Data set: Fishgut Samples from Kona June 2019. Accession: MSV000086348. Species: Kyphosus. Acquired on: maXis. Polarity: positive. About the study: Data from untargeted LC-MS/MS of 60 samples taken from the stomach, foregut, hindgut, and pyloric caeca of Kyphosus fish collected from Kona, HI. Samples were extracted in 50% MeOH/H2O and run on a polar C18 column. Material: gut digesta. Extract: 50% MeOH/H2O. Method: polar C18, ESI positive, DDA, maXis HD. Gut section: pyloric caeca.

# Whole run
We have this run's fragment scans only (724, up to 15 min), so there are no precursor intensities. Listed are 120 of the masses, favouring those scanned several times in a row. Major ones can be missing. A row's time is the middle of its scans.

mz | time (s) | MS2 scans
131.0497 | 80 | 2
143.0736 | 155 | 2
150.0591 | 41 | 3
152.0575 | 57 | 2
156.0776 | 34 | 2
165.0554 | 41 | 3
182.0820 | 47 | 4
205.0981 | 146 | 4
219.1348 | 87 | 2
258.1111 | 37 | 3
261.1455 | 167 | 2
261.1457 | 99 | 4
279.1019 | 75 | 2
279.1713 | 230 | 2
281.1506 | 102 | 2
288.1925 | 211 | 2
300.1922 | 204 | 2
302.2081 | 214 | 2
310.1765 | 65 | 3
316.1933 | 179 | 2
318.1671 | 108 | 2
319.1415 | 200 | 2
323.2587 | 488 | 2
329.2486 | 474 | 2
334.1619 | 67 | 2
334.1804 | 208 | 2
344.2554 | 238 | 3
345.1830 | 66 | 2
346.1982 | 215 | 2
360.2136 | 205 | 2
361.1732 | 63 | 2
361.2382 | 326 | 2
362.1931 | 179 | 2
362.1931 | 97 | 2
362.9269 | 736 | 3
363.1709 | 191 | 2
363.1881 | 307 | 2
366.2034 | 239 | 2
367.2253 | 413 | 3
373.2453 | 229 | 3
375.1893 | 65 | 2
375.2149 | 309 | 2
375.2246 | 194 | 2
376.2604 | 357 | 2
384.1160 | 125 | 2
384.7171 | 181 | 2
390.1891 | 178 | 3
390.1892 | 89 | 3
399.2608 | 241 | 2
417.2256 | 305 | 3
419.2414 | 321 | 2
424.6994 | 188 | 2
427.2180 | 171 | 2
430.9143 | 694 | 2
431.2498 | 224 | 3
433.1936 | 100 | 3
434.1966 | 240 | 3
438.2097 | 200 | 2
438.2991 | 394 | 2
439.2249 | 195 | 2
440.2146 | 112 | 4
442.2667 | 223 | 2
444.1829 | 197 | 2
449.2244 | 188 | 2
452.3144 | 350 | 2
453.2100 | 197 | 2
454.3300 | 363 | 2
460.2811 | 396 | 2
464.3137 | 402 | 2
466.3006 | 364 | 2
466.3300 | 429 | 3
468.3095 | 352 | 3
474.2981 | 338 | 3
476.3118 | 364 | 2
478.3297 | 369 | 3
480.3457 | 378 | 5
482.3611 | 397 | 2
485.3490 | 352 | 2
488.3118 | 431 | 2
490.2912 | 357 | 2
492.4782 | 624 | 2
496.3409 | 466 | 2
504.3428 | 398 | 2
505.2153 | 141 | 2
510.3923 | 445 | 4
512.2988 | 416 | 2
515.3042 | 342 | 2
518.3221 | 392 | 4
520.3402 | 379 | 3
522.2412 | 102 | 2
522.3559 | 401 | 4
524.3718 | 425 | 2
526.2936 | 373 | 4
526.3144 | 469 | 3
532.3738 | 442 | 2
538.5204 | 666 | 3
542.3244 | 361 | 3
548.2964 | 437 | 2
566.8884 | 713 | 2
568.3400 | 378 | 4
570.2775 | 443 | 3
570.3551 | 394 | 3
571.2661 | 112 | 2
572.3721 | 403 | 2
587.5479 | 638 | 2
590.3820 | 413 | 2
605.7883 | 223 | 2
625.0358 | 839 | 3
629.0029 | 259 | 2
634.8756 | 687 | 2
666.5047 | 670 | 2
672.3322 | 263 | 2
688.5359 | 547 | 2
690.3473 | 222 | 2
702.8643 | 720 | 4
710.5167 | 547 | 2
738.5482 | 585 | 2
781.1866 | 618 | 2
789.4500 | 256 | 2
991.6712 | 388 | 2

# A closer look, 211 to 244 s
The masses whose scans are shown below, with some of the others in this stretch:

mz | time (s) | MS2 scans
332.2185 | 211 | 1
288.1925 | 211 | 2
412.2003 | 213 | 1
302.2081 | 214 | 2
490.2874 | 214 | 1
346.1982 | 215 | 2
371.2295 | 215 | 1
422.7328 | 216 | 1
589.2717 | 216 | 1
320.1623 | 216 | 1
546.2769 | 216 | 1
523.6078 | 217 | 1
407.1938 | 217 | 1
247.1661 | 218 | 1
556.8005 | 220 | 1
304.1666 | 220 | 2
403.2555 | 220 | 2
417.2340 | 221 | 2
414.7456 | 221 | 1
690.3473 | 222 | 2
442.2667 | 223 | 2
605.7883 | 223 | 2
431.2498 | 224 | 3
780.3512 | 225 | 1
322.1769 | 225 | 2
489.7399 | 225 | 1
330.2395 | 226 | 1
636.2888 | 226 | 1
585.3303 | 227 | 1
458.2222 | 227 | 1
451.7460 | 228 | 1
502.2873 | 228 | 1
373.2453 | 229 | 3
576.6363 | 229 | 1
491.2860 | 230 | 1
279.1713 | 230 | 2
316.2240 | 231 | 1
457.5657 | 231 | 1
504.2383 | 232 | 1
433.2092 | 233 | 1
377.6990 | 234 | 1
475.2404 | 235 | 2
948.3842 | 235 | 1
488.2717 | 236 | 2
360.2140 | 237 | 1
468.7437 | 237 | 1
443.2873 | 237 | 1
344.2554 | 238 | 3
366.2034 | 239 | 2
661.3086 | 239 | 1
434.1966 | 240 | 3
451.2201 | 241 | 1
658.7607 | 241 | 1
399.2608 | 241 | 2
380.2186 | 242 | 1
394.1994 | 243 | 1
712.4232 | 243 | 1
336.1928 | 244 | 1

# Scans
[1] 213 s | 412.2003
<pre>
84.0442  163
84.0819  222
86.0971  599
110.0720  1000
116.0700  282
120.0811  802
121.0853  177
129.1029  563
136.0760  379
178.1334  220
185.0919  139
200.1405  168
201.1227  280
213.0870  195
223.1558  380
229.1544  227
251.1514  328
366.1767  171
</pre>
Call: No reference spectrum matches. No confident formula. Small ions: 116.0700 C5H10NO2+, 86.0971 C5H12N+, 84.0819 C5H10N+. Often a marker: 84.0819 (lysine or pipecolate immonium); isomers are possible.

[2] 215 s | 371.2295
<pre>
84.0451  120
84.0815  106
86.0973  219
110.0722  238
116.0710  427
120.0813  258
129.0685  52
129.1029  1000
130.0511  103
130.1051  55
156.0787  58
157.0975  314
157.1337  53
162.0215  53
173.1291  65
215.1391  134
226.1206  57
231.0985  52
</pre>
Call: Best ion formula, uncertain: C17H31N4O5+. Estimated probability 0.52.
Fragment ions: 231.0985 C9H15N2O5+ loss of C8H16N2; 226.1206 C10H16N3O3+ loss of C7H15NO2; 215.1391 C10H19N2O3+ loss of C7H12N2O2; 173.1291 C8H17N2O2+ loss of C9H14N2O3; 157.1337 C8H17N2O+; 157.0975 C7H13N2O2+; 130.0511 C5H8NO3+; 116.0710 C5H10NO2+; 110.0722 C5H8N3+; 86.0973 C5H12N+; 84.0815 C5H10N+; 84.0451 C4H6NO+

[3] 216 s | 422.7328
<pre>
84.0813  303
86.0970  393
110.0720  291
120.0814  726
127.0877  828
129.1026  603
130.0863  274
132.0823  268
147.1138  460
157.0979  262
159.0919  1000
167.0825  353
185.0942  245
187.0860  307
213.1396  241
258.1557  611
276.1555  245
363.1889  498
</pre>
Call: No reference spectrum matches. No confident formula. Small ions: 132.0823 C9H10N+, 86.0970 C5H12N+, 84.0813 C5H10N+. Often a marker: 86.0970 (leucine or isoleucine immonium), 84.0813 (lysine or pipecolate immonium); isomers are possible.

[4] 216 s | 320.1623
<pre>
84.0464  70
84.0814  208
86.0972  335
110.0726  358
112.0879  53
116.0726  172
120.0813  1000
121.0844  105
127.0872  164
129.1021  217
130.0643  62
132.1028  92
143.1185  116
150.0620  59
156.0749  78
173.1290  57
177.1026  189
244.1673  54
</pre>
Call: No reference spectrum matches. Formula candidates: C16H22N3O4+, score 0.18. Small ions: 86.0972 C5H12N+, 84.0814 C5H10N+. Often a marker: 86.0972 (leucine or isoleucine immonium), 84.0814 (lysine or pipecolate immonium); isomers are possible.

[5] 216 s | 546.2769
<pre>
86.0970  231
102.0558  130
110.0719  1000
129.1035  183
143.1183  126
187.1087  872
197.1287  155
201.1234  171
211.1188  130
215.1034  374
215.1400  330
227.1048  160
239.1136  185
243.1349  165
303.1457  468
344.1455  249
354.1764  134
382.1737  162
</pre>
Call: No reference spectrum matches. No confident formula. Small ions: 102.0558 C4H8NO2+, 86.0970 C5H12N+. Often a marker: 86.0970 (leucine or isoleucine immonium); isomers are possible.

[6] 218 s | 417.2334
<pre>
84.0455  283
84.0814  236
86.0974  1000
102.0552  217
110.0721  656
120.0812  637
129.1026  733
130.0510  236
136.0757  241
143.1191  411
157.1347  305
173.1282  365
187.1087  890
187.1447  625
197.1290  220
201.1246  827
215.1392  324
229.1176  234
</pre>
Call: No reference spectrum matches. No confident formula. Small ions: 130.0510 C5H8NO3+, 102.0552 C4H8NO2+, 86.0974 C5H12N+, 84.0814 C5H10N+, 84.0455 C4H6NO+. Often a marker: 86.0974 (leucine or isoleucine immonium), 84.0814 (lysine or pipecolate immonium), 84.0455 (glutamate or glutamine fragment); isomers are possible.

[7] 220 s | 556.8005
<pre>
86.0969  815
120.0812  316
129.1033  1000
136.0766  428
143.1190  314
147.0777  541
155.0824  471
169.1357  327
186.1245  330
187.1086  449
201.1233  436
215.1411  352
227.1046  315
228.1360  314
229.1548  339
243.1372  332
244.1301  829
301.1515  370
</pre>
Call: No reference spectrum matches. No confident formula. Small ions: 169.1357 C9H17N2O+, 86.0969 C5H12N+. Often a marker: 86.0969 (leucine or isoleucine immonium); isomers are possible.

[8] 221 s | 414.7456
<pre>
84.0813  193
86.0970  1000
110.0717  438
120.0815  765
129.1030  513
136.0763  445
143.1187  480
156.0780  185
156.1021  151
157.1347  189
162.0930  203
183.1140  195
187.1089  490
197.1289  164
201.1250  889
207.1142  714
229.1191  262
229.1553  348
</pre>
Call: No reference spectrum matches. No confident formula. Small ions: 86.0970 C5H12N+, 84.0813 C5H10N+. Often a marker: 84.0813 (lysine or pipecolate immonium); isomers are possible.

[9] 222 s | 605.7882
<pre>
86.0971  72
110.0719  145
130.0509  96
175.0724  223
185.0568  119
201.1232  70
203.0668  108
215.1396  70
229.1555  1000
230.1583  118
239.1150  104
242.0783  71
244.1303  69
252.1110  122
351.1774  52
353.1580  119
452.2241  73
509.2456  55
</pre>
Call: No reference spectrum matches. No confident formula. Small ions: 130.0509 C5H8NO3+, 86.0971 C5H12N+.

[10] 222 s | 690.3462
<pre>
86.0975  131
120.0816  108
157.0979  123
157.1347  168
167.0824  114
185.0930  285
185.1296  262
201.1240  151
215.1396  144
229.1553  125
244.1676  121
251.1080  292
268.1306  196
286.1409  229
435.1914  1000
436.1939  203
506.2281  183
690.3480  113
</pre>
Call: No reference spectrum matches. No confident formula. Small ions: 86.0975 C5H12N+.

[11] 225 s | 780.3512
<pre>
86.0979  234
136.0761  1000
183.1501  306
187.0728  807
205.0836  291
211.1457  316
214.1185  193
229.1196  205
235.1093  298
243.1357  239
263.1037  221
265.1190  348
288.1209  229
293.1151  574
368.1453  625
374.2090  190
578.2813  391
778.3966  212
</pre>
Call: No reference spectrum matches. No confident formula. Small ions: 86.0979 C5H12N+. Often a marker: 86.0979 (leucine or isoleucine immonium); isomers are possible.

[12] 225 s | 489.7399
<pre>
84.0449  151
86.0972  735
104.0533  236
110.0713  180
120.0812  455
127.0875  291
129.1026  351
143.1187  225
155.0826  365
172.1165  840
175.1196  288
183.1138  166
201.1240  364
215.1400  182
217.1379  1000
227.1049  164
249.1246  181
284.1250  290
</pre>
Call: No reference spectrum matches. No confident formula. Small ions: 86.0972 C5H12N+, 84.0449 C4H6NO+. Often a marker: 86.0972 (leucine or isoleucine immonium), 84.0449 (glutamate or glutamine fragment); isomers are possible.

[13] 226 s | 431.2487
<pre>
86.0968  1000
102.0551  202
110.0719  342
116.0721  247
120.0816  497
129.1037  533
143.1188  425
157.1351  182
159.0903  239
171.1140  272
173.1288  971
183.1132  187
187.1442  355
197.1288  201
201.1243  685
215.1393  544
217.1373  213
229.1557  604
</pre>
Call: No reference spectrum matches. No confident formula. Small ions: 116.0721 C5H10NO2+, 102.0551 C4H8NO2+, 86.0968 C5H12N+. Often a marker: 86.0968 (leucine or isoleucine immonium); isomers are possible.

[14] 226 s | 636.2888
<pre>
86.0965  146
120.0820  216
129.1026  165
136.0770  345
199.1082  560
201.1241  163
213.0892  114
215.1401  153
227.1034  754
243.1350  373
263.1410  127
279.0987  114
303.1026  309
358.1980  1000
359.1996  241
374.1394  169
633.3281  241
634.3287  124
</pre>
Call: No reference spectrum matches. No confident formula. Small ions: 86.0965 C5H12N+.

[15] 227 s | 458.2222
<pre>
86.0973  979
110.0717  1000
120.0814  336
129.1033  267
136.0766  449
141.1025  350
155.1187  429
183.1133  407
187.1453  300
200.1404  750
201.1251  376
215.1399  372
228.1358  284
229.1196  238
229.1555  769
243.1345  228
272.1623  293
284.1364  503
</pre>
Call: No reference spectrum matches. No confident formula. Small ions: 86.0973 C5H12N+. Often a marker: 86.0973 (leucine or isoleucine immonium); isomers are possible.

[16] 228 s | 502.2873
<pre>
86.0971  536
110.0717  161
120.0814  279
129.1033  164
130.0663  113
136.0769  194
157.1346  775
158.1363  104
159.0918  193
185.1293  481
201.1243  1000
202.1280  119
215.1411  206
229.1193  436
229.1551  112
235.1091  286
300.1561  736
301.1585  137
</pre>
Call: C22H40N5O8+; most likely C22H39N5O8 as [M+H]+. No structure assigned. Estimated probability 0.87.
Fragment ions: 300.1561 C13H22N3O5+; 235.1091 C12H15N2O3+; 229.1551 C11H21N2O3+; 229.1193 C10H17N2O4+; 215.1411 C10H19N2O3+; 201.1243 C9H17N2O3+; 185.1293 C9H17N2O2+; 159.0918 C10H11N2+; 157.1346 C8H17N2O+; 136.0769 C8H10NO+; 130.0663 C9H8N+; 110.0717 C5H8N3+; 86.0971 C5H12N+

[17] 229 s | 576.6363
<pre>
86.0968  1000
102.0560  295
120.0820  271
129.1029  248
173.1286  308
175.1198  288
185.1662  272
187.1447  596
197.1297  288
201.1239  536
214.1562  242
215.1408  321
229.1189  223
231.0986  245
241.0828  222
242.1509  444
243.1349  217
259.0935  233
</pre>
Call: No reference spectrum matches. No confident formula. Small ions: 102.0560 C4H8NO2+, 86.0968 C5H12N+. Often a marker: 86.0968 (leucine or isoleucine immonium); isomers are possible.

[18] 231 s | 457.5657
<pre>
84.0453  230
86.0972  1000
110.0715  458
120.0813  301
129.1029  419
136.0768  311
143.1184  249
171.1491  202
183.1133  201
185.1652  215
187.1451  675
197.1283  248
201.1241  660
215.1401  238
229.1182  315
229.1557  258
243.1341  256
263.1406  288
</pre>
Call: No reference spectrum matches. No confident formula. Small ions: 86.0972 C5H12N+, 84.0453 C4H6NO+. Often a marker: 86.0972 (leucine or isoleucine immonium), 84.0453 (glutamate or glutamine fragment); isomers are possible.

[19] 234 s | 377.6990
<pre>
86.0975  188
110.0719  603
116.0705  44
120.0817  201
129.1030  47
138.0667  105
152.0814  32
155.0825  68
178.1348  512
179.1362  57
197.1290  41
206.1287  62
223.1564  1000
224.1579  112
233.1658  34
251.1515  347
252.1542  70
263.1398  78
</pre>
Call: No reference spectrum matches. No confident formula. Small ions: 86.0975 C5H12N+. Often a marker: 86.0975 (leucine or isoleucine immonium); isomers are possible.

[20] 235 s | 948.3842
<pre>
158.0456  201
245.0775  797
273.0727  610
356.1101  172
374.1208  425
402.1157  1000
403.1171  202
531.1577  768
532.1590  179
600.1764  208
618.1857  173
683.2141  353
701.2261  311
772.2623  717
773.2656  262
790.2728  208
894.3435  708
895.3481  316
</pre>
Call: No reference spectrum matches. No confident formula.

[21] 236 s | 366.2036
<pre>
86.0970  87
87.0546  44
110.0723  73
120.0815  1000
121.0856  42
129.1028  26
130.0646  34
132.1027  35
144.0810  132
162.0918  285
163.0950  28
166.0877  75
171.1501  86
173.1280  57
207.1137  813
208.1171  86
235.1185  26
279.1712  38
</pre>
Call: C18H28N3O5+; most likely C18H27N3O5 as [M+H]+. No structure assigned. Estimated probability 0.98. Likely class: Polypeptides.
Chance of each structure for C18H27N3O5 [M+H]+: Ser-Phe-Leu, CC(C)CC(NC(=O)C(Cc1ccccc1)NC(=O)C(N)CO)C(=O)O: 0.23; Ser-Phe-Ile, CCC(C)C(NC(=O)C(Cc1ccccc1)NC(=O)C(N)CO)C(=O)O: 0.15; none of these: 0.62
Fragment ions: 207.1137 C11H15N2O2+ loss of C7H13NO3; 171.1501 C9H19N2O+ loss of C9H9NO4; 166.0877 C9H12NO2+; 162.0918 C10H12NO+; 144.0810 C10H10N+; 110.0723 C5H8N3+; 87.0546 C3H7N2O+; 86.0970 C5H12N+

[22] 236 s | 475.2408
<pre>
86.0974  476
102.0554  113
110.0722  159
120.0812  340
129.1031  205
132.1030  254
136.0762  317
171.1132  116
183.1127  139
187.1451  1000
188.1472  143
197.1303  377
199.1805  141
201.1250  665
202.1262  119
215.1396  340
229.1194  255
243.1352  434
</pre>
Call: Best ion formula, uncertain: C20H35N4O9+. This spectrum alone may not be enough to confirm it. Estimated probability 0.71.
Fragment ions: 243.1352 C11H19N2O4+; 229.1194 C10H17N2O4+; 215.1396 C10H19N2O3+; 201.1250 C9H17N2O3+; 199.1805 C11H23N2O+; 197.1303 C10H17N2O2+; 187.1451 C9H19N2O2+; 183.1127 C9H15N2O2+; 171.1132 C8H15N2O2+; 136.0762 C8H10NO+; 132.1030 C6H14NO2+; 110.0722 C5H8N3+; 102.0554 C4H8NO2+; 86.0974 C5H12N+

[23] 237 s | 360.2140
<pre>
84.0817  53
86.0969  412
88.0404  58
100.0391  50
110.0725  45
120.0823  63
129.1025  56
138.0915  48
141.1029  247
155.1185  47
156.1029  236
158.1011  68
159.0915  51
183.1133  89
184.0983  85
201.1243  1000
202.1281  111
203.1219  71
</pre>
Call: C16H30N3O6+; most likely C16H29N3O6 as [M+H]+. No structure assigned. Estimated probability 0.96. Likely class: Polypeptides.
Chance of each structure for C16H29N3O6 [M+H]+: Asp-Ile-Ile, CCC(C)C(NC(=O)C(NC(=O)C(N)CC(=O)O)C(C)CC)C(=O)O: 0.11; Asp-Leu-Ile, CCC(C)C(NC(=O)C(CC(C)C)NC(=O)C(N)CC(=O)O)C(=O)O: 0.08; Asp-Leu-Leu, CC(C)CC(NC(=O)C(CC(C)C)NC(=O)C(N)CC(=O)O)C(=O)O: 0.07; Asp-Ile-Leu, CCC(C)C(NC(=O)C(N)CC(=O)O)C(=O)NC(CC(C)C)C(=O)O: 0.07; none of these: 0.67
Fragment ions: 201.1243 C9H17N2O3+ loss of C7H13NO3; 184.0983 C9H14NO3+ loss of C7H16N2O3; 183.1133 C9H15N2O2+ loss of C7H15NO4; 159.0915 C10H11N2+; 156.1029 C8H14NO2+; 155.1185 C8H15N2O+; 141.1029 C7H13N2O+; 138.0915 C8H12NO+; 110.0725 C5H8N3+; 100.0391 C4H6NO2+; 88.0404 C3H6NO2+; 86.0969 C5H12N+; 84.0817 C5H10N+

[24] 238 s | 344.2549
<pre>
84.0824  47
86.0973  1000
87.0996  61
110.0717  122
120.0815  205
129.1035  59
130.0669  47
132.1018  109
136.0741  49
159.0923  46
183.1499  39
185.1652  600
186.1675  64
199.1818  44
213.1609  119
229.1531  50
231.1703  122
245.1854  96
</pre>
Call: Tentatively Leu-Val-Ile, CCC(C)C(NC(=O)C(NC(=O)C(N)CC(C)C)C(C)C)C(=O)O or a related isomer (C17H33N3O4, [M+H]+). Estimated probability 0.51.
Fragment ions: 245.1854 C12H25N2O3+ loss of C5H9NO; 231.1703 C11H23N2O3+ loss of C6H11NO; 213.1609 C11H21N2O2+ loss of C6H13NO2; 199.1818 C11H23N2O+ loss of C6H11NO3; 185.1652 C10H21N2O+ loss of C7H13NO3; 159.0923 C10H11N2+; 132.1018 C6H14NO2+; 130.0669 C9H8N+; 110.0717 C5H8N3+; 86.0973 C5H12N+; 84.0824 C5H10N+

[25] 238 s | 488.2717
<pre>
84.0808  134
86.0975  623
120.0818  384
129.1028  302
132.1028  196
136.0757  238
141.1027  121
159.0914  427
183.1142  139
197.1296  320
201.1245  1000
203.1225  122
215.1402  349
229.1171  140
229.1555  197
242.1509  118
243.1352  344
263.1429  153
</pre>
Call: Best ion formula, uncertain: C21H38N5O8+. A better scan would help confirm this. Estimated probability 0.82.
Fragment ions: 243.1352 C11H19N2O4+; 242.1509 C11H20N3O3+; 229.1555 C11H21N2O3+; 229.1171 C5H17N4O6+; 215.1402 C10H19N2O3+; 201.1245 C9H17N2O3+; 197.1296 C10H17N2O2+; 183.1142 C9H15N2O2+; 159.0914 C10H11N2+; 141.1027 C7H13N2O+; 136.0757 C8H10NO+; 132.1028 C6H14NO2+; 86.0975 C5H12N+; 84.0808 C5H10N+

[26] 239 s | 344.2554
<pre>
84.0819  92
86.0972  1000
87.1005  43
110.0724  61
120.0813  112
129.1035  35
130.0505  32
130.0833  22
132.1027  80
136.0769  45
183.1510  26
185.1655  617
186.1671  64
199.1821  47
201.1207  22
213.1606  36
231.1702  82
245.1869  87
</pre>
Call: Tentatively Val-Leu-Ile, CCC(C)C(NC(=O)C(CC(C)C)NC(=O)C(N)C(C)C)C(=O)O or a related isomer (C17H33N3O4, [M+H]+). Estimated probability 0.51. Likely class: Polypeptides.
Fragment ions: 245.1869 C12H25N2O3+ loss of C5H9NO; 231.1702 C11H23N2O3+ loss of C6H11NO; 199.1821 C11H23N2O+ loss of C6H11NO3; 185.1655 C10H21N2O+ loss of C7H13NO3; 136.0769 C8H10NO+; 132.1027 C6H14NO2+; 110.0724 C5H8N3+; 86.0972 C5H12N+; 84.0819 C5H10N+

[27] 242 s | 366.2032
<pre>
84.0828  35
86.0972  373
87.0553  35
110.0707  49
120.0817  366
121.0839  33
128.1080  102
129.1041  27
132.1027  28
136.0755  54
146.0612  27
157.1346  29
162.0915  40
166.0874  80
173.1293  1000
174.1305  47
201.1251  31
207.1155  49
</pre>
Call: Tentatively Ser-Leu-Phe, CC(C)CC(NC(=O)C(N)CO)C(=O)NC(Cc1ccccc1)C(=O)O or a related isomer (C18H27N3O5, [M+H]+). Estimated probability 0.52. Likely class: Polypeptides.
Chance of each structure for C18H27N3O5 [M+H]+: Ser-Leu-Phe, CC(C)CC(NC(=O)C(N)CO)C(=O)NC(Cc1ccccc1)C(=O)O: 0.26; Ser-Ile-Phe, CCC(C)C(NC(=O)C(N)CO)C(=O)NC(Cc1ccccc1)C(=O)O: 0.07; none of these: 0.67
Fragment ions: 207.1155 C11H15N2O2+ loss of C7H13NO3; 173.1293 C8H17N2O2+ loss of C10H11NO3; 166.0874 C9H12NO2+; 162.0915 C10H12NO+; 136.0755 C8H10NO+; 128.1080 C7H14NO+; 110.0707 C5H8N3+; 86.0972 C5H12N+

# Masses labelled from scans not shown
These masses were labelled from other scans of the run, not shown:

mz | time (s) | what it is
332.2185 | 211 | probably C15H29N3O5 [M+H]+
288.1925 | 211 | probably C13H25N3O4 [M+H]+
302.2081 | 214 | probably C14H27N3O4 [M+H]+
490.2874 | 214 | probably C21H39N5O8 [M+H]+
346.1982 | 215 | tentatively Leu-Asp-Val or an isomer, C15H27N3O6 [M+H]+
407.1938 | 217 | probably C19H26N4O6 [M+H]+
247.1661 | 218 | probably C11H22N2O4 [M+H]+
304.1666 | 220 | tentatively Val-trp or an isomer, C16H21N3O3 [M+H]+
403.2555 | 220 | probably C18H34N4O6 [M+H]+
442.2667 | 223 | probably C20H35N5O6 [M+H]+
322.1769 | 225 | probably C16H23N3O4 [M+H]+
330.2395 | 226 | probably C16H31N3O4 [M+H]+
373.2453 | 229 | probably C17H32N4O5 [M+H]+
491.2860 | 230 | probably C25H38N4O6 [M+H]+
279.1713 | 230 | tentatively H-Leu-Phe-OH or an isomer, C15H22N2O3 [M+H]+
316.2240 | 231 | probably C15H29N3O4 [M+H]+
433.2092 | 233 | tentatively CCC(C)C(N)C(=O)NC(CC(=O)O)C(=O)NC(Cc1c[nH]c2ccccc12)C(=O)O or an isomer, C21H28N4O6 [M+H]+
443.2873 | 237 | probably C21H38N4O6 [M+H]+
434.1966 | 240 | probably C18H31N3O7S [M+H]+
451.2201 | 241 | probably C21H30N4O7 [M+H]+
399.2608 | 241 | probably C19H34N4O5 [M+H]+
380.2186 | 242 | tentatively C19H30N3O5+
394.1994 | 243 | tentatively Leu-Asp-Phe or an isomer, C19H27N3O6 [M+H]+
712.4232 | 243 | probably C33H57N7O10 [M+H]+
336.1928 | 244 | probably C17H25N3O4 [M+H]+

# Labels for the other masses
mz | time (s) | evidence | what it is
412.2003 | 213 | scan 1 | unlabelled
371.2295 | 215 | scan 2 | tentatively C17H31N4O5+
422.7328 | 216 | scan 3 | unlabelled
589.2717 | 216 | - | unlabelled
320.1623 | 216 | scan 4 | unlabelled
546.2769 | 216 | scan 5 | unlabelled
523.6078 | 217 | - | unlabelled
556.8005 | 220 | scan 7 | unlabelled
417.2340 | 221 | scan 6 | unlabelled
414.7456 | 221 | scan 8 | unlabelled
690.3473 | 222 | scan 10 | unlabelled
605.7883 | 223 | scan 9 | unlabelled
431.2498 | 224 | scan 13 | unlabelled
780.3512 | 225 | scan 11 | unlabelled
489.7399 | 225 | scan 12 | unlabelled
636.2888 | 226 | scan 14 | unlabelled
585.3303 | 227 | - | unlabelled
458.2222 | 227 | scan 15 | unlabelled
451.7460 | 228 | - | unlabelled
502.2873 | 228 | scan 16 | probably C22H39N5O8 [M+H]+
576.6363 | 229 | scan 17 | unlabelled
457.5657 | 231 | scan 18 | unlabelled
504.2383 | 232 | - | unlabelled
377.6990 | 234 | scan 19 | unlabelled
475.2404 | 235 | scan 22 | tentatively C20H35N4O9+
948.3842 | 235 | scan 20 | unlabelled
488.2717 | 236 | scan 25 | tentatively C21H38N5O8+
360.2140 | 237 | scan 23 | probably C16H29N3O6 [M+H]+
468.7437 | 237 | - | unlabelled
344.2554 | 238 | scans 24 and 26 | tentatively Leu-Val-Ile or an isomer, C17H33N3O4 [M+H]+
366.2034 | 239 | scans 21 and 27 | tentatively Ser-Leu-Phe or an isomer, C18H27N3O5 [M+H]+
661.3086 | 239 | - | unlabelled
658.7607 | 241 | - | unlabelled